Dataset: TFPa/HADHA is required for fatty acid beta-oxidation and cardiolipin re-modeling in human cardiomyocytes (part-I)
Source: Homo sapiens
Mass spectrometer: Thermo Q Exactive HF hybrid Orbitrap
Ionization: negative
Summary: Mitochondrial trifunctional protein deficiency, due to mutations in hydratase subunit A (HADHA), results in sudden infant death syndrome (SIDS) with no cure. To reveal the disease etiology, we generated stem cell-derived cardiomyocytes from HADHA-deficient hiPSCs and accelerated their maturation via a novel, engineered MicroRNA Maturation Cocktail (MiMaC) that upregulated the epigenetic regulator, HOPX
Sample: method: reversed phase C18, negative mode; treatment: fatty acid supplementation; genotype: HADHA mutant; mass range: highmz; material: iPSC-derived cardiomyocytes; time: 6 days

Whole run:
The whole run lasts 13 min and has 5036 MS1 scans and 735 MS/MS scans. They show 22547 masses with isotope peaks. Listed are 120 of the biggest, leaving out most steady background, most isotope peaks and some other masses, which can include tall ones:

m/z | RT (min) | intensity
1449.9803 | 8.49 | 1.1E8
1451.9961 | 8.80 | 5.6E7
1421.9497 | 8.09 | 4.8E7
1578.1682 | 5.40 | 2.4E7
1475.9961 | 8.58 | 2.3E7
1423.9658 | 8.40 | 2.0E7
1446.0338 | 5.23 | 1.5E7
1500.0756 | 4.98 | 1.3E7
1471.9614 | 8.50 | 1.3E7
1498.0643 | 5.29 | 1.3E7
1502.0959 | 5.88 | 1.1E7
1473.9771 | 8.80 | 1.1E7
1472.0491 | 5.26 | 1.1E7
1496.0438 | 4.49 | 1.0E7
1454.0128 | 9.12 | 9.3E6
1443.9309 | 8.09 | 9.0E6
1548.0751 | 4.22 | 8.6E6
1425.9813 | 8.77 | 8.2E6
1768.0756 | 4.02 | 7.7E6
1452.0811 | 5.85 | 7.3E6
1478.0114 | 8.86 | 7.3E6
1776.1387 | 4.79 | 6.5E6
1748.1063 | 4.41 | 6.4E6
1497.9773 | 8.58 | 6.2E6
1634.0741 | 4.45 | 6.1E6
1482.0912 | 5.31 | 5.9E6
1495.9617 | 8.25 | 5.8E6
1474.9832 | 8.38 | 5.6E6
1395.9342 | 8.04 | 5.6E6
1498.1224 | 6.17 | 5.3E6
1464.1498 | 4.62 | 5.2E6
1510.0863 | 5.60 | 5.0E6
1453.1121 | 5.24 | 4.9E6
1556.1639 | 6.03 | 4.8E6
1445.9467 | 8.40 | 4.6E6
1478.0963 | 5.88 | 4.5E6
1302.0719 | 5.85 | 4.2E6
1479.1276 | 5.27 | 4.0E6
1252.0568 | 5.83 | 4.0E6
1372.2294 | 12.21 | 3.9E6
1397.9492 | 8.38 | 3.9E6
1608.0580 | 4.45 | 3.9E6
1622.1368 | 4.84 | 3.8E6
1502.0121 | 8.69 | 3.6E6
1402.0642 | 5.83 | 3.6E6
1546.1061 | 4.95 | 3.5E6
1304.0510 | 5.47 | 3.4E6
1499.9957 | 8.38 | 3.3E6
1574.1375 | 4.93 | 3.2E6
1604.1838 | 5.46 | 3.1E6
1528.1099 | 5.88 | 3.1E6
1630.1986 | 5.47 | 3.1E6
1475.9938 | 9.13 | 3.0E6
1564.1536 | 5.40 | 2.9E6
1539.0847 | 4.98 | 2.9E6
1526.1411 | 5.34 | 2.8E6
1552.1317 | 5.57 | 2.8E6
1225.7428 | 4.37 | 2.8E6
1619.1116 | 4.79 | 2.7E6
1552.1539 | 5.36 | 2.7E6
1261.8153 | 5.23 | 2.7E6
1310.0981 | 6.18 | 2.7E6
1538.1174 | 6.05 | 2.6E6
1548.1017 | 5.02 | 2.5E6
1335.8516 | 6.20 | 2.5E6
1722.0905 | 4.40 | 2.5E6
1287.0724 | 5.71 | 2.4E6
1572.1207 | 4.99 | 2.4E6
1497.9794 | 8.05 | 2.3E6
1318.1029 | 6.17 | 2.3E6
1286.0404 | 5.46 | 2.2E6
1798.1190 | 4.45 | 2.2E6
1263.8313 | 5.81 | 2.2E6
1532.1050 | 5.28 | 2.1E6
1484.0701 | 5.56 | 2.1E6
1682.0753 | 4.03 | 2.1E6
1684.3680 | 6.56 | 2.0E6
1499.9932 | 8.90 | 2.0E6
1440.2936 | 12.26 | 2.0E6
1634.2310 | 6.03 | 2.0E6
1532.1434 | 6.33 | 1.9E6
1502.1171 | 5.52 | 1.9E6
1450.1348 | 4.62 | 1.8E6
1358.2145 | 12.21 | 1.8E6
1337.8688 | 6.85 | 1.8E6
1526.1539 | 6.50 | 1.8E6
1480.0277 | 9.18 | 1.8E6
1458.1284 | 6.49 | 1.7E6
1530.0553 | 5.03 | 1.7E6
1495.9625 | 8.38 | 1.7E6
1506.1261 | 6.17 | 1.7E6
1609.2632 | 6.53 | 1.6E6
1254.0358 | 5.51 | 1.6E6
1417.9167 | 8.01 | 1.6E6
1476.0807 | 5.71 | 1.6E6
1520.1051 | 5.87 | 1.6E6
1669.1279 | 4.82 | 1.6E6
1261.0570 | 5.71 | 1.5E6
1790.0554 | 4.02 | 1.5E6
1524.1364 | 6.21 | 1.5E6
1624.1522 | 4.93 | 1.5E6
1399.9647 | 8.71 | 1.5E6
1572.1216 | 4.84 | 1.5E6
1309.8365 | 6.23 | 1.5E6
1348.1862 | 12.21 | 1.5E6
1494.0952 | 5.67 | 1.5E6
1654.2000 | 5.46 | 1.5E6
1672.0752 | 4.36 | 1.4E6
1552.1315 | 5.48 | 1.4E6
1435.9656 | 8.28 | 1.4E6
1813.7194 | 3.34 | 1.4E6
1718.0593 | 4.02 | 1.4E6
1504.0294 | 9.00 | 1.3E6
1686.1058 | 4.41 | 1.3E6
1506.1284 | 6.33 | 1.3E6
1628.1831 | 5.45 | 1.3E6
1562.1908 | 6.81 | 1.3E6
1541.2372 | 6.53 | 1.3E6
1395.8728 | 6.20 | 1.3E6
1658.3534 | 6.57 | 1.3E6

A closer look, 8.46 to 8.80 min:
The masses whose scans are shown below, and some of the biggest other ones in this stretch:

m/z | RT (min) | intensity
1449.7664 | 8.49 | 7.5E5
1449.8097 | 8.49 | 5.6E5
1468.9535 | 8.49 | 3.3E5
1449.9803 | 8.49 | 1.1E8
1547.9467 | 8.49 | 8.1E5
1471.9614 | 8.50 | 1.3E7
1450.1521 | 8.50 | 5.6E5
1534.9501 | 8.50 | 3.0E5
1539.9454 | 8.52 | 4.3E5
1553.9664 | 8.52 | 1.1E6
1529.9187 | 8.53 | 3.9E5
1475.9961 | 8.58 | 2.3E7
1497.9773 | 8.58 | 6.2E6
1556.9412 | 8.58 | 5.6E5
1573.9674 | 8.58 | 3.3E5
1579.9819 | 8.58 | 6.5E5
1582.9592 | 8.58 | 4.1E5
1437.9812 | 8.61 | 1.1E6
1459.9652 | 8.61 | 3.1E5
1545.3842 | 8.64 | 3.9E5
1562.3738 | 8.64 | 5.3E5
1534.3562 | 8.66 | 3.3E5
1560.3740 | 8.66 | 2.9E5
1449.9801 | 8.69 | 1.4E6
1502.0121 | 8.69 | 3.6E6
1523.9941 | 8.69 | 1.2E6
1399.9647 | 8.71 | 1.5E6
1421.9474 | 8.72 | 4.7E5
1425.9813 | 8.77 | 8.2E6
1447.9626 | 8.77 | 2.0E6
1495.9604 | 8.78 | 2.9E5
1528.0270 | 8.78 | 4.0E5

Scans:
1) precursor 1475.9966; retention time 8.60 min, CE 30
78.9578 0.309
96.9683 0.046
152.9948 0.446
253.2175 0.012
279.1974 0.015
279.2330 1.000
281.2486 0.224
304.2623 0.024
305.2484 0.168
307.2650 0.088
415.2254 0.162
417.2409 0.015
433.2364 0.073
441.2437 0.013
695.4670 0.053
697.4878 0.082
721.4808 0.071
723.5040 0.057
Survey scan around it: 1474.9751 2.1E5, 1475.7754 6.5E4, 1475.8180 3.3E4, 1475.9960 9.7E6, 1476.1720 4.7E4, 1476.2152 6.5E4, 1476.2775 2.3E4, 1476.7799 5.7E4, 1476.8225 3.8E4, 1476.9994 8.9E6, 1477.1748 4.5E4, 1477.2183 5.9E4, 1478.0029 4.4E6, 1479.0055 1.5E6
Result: A weak lead: CL 74:8, C83H146O17P2, [M-H]-. This scan alone may not settle the call. Confidence 0.69.
Peak formulas, by exact mass:
415.2254 C21H36O6P-
307.2650 C20H35O2-
305.2484 C20H33O2-
279.2330 C18H31O2-
152.9948 C3H6O5P-

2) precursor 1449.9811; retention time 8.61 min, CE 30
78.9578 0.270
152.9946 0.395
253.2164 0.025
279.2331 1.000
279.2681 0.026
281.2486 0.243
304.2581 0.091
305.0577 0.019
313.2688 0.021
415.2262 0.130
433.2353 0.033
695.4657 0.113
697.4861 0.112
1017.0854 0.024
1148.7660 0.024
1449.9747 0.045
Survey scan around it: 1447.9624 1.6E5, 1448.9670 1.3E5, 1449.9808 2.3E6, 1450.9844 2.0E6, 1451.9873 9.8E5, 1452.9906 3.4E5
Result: Tentative composition C81H143O17P2-. This scan alone may not settle the call. Confidence 0.70.
Peak formulas, by exact mass:
1449.9747 C81H143O17P2- precursor
279.2331 C18H31O2-

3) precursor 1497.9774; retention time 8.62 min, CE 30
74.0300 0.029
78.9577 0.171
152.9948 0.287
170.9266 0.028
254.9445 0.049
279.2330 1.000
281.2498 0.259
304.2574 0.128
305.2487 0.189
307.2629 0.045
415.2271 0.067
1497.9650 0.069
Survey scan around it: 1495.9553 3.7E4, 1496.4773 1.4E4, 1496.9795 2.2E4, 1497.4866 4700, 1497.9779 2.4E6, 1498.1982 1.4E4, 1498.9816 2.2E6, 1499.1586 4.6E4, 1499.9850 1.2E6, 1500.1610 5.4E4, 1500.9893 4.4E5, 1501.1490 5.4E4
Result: Appears at about the same time as scan 1, and the two masses fit one molecule, C83H146O17P2, as [M-H]- there and [M+Na-2H]- here. A weak lead: CL 74:8, C83H146O17P2, [M+Na-2H]-. This ion alone may not settle the call. Confidence 0.69.
Peak formulas, by exact mass:
1497.9650 C83H144NaO17P2- precursor
305.2487 C20H33O2-
279.2330 C18H31O2-
254.9445 C3H6NaO8P2-

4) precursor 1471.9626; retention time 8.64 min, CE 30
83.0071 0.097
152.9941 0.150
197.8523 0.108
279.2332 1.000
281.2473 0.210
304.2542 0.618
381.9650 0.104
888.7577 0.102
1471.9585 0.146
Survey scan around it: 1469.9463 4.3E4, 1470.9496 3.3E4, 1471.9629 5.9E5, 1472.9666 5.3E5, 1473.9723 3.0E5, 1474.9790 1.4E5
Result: Tentative composition C81H142NaO17P2-. This ion alone may not settle the call. Confidence 0.70.
Peak formulas, by exact mass:
1471.9585 C81H142NaO17P2- precursor
279.2332 C18H31O2-
152.9941 CH7NaO5P-

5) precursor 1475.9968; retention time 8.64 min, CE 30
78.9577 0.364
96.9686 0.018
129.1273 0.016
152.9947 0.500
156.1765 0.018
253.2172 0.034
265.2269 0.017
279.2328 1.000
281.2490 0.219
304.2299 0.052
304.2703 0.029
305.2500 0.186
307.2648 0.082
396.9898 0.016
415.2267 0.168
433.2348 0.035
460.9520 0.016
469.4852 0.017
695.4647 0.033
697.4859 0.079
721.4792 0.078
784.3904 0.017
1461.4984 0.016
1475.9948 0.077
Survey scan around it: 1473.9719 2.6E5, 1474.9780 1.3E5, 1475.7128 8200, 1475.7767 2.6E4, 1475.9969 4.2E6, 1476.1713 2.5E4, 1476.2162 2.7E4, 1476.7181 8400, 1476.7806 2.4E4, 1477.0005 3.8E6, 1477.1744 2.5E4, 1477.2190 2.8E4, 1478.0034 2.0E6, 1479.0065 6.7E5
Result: A weak lead: CL 74:8, C83H146O17P2, [M-H]-. This scan alone may not settle the call. Confidence 0.69.
Peak formulas, by exact mass:
1475.9948 C83H145O17P2- precursor
307.2648 C20H35O2-
279.2328 C18H31O2-

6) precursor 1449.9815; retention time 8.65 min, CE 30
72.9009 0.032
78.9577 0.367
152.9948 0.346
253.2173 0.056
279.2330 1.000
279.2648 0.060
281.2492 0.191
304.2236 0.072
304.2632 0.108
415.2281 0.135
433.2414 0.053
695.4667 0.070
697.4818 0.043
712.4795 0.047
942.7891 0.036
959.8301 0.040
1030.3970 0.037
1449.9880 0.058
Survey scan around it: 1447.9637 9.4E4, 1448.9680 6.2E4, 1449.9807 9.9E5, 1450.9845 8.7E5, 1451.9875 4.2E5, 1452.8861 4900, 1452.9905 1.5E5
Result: Tentative composition C81H143O17P2-. This scan alone may not settle the call. Confidence 0.70.
Peak formulas, by exact mass:
1449.9880 C81H143O17P2- precursor
415.2281 C28H31O3-
279.2330 C18H31O2-
253.2173 C16H29O2-

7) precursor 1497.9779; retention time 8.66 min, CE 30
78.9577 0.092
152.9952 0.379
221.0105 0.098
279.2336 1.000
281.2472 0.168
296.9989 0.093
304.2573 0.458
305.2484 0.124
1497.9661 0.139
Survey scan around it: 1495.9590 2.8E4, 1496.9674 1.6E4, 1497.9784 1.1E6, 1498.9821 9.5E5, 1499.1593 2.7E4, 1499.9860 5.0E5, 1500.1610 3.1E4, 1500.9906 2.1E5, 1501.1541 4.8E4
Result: Elutes with scan 1, and together they fit one molecule, C83H146O17P2, as [M-H]- there and [M+Na-2H]- here. A weak lead: CL 74:8, C83H146O17P2, [M+Na-2H]-. This ion alone may not settle the call. Confidence 0.69.
Peak formulas, by exact mass:
1497.9661 C83H144NaO17P2- precursor
305.2484 C20H33O2-
279.2336 C18H31O2-
221.0105 C5H12NaO4P2-

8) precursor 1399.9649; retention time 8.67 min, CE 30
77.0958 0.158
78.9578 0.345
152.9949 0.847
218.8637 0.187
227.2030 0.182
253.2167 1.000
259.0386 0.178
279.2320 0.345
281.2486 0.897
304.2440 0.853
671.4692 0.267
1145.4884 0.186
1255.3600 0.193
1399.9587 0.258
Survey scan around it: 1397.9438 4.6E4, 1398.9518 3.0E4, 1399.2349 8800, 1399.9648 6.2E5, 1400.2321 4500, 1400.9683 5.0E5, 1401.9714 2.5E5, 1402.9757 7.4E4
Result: Tentative composition C77H141O17P2-. This scan alone may not settle the call. Confidence 0.69.
Peak formulas, by exact mass:
1399.9587 C77H141O17P2- precursor
279.2320 C18H31O2-
259.0386 C10H12O6P-
253.2167 C16H29O2-
152.9949 C3H6O5P-

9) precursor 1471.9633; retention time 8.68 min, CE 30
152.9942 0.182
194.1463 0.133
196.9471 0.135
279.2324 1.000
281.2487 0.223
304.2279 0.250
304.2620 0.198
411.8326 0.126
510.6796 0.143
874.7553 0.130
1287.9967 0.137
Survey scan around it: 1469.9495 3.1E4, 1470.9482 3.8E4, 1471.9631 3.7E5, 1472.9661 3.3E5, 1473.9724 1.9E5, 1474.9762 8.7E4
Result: Tentative composition C81H142NaO17P2-. This ion alone may not settle the call. Confidence 0.70.
Peak formulas, by exact mass:
279.2324 C18H31O2-
152.9942 CH7NaO5P-

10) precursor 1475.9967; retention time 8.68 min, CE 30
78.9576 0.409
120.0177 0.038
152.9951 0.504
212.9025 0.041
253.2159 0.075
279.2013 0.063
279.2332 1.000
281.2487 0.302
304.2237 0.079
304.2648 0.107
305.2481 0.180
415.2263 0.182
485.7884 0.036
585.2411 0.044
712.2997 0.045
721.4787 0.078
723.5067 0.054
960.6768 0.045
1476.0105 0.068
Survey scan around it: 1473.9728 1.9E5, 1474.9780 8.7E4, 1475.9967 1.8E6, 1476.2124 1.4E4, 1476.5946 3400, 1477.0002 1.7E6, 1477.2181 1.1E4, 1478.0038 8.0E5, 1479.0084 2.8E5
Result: A weak lead: CL 74:8, C83H146O17P2, [M-H]-. This scan alone may not settle the call. Confidence 0.69.
Peak formulas, by exact mass:
1476.0105 C83H145O17P2- precursor
305.2481 C20H33O2-
279.2332 C18H31O2-
152.9951 C3H6O5P-

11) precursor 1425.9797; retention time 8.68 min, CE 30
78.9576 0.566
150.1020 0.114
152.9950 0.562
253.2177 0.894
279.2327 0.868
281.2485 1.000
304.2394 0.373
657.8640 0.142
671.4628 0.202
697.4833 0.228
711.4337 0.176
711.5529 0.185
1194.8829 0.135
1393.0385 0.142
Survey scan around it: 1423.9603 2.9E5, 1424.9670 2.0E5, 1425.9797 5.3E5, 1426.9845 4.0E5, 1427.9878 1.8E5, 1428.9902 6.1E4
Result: Tentative composition C79H143O17P2-. Confidence 0.80. Class: Glycerophospholipids.
Peak formulas, by exact mass:
304.2394 C20H32O2-•
279.2327 C18H31O2-
253.2177 C16H29O2-
152.9950 C3H6O5P-

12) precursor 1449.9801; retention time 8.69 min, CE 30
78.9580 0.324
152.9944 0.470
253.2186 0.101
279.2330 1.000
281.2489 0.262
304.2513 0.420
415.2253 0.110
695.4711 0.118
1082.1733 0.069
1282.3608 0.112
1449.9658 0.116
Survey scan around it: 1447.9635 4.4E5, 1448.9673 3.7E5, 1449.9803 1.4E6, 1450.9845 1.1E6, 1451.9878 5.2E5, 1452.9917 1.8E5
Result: Tentative composition C81H143O17P2-. This scan alone may not settle the call.

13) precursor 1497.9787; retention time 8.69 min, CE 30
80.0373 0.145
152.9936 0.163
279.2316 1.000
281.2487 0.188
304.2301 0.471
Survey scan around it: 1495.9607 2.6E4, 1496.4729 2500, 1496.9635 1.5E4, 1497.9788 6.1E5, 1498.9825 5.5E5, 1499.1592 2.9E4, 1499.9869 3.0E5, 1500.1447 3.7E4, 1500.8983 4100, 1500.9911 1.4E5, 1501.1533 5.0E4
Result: Appears at about the same time as scan 1, and together they fit one molecule, C83H146O17P2, as [M-H]- there and [M+Na-2H]- here. So this ion is probably C83H144NaO17P2-.
Peak formulas, by exact mass:
152.9936 CH7NaO5P-

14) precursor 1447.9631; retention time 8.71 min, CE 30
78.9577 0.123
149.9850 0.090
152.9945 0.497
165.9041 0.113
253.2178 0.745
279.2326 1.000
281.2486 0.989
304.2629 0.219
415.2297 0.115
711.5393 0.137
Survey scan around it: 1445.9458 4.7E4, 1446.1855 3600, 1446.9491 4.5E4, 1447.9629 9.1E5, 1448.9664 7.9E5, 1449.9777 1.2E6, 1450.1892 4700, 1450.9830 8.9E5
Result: Tentative composition C79H142NaO17P2-. This ion alone may not settle the call. Confidence 0.78.
Peak formulas, by exact mass:
279.2326 C18H31O2-
253.2178 C16H29O2-

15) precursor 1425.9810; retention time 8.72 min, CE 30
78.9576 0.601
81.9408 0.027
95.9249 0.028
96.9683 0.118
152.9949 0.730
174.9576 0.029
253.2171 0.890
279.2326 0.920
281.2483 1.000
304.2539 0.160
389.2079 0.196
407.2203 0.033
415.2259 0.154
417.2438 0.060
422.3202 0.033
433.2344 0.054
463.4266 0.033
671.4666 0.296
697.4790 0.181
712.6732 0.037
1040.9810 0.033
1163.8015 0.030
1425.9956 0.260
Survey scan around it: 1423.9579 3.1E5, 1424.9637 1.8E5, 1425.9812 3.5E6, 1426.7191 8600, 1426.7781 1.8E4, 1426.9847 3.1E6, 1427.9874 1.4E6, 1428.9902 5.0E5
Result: Tentative composition C79H143O17P2-. Confidence 0.69.
Peak formulas, by exact mass:
1425.9956 C79H143O17P2- precursor
433.2344 C21H38O7P-
417.2438 C28H33O3-
389.2079 C19H34O6P-
279.2326 C18H31O2-
253.2171 C16H29O2-
152.9949 C3H6O5P-

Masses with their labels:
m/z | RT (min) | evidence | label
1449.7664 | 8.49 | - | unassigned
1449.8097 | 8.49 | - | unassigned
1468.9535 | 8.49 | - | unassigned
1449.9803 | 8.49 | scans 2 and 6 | tentatively C81H143O17P2-
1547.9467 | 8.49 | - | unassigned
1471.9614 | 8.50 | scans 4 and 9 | tentatively C81H142NaO17P2-
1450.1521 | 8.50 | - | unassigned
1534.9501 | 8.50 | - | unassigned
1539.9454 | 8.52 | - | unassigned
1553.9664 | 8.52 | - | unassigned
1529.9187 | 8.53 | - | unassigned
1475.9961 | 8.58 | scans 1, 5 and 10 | tentatively CL 74:8, C83H146O17P2 [M-H]-
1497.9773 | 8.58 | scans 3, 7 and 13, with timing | probably [M+Na-2H]- of the molecule that gives 1475.9961 (tentatively CL 74:8)
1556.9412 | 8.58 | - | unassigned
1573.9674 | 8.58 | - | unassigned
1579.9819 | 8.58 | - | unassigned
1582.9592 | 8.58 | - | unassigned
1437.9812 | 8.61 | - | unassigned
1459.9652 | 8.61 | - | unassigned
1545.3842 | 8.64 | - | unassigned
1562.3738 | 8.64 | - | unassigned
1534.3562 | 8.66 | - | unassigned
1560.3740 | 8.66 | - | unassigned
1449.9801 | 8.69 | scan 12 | tentatively C81H143O17P2-
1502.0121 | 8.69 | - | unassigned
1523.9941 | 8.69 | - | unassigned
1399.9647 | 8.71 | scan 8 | tentatively C77H141O17P2-
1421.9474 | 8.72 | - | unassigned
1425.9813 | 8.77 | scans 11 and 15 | tentatively C79H143O17P2-
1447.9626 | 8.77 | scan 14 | tentatively C79H142NaO17P2-
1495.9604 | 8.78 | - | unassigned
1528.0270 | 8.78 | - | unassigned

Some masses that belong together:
- At 8.58 min, 2 masses probably come from one molecule, tentatively CL 74:8 (C83H146O17P2): 1475.9961 [M-H]- and 1497.9773 [M+Na-2H]-.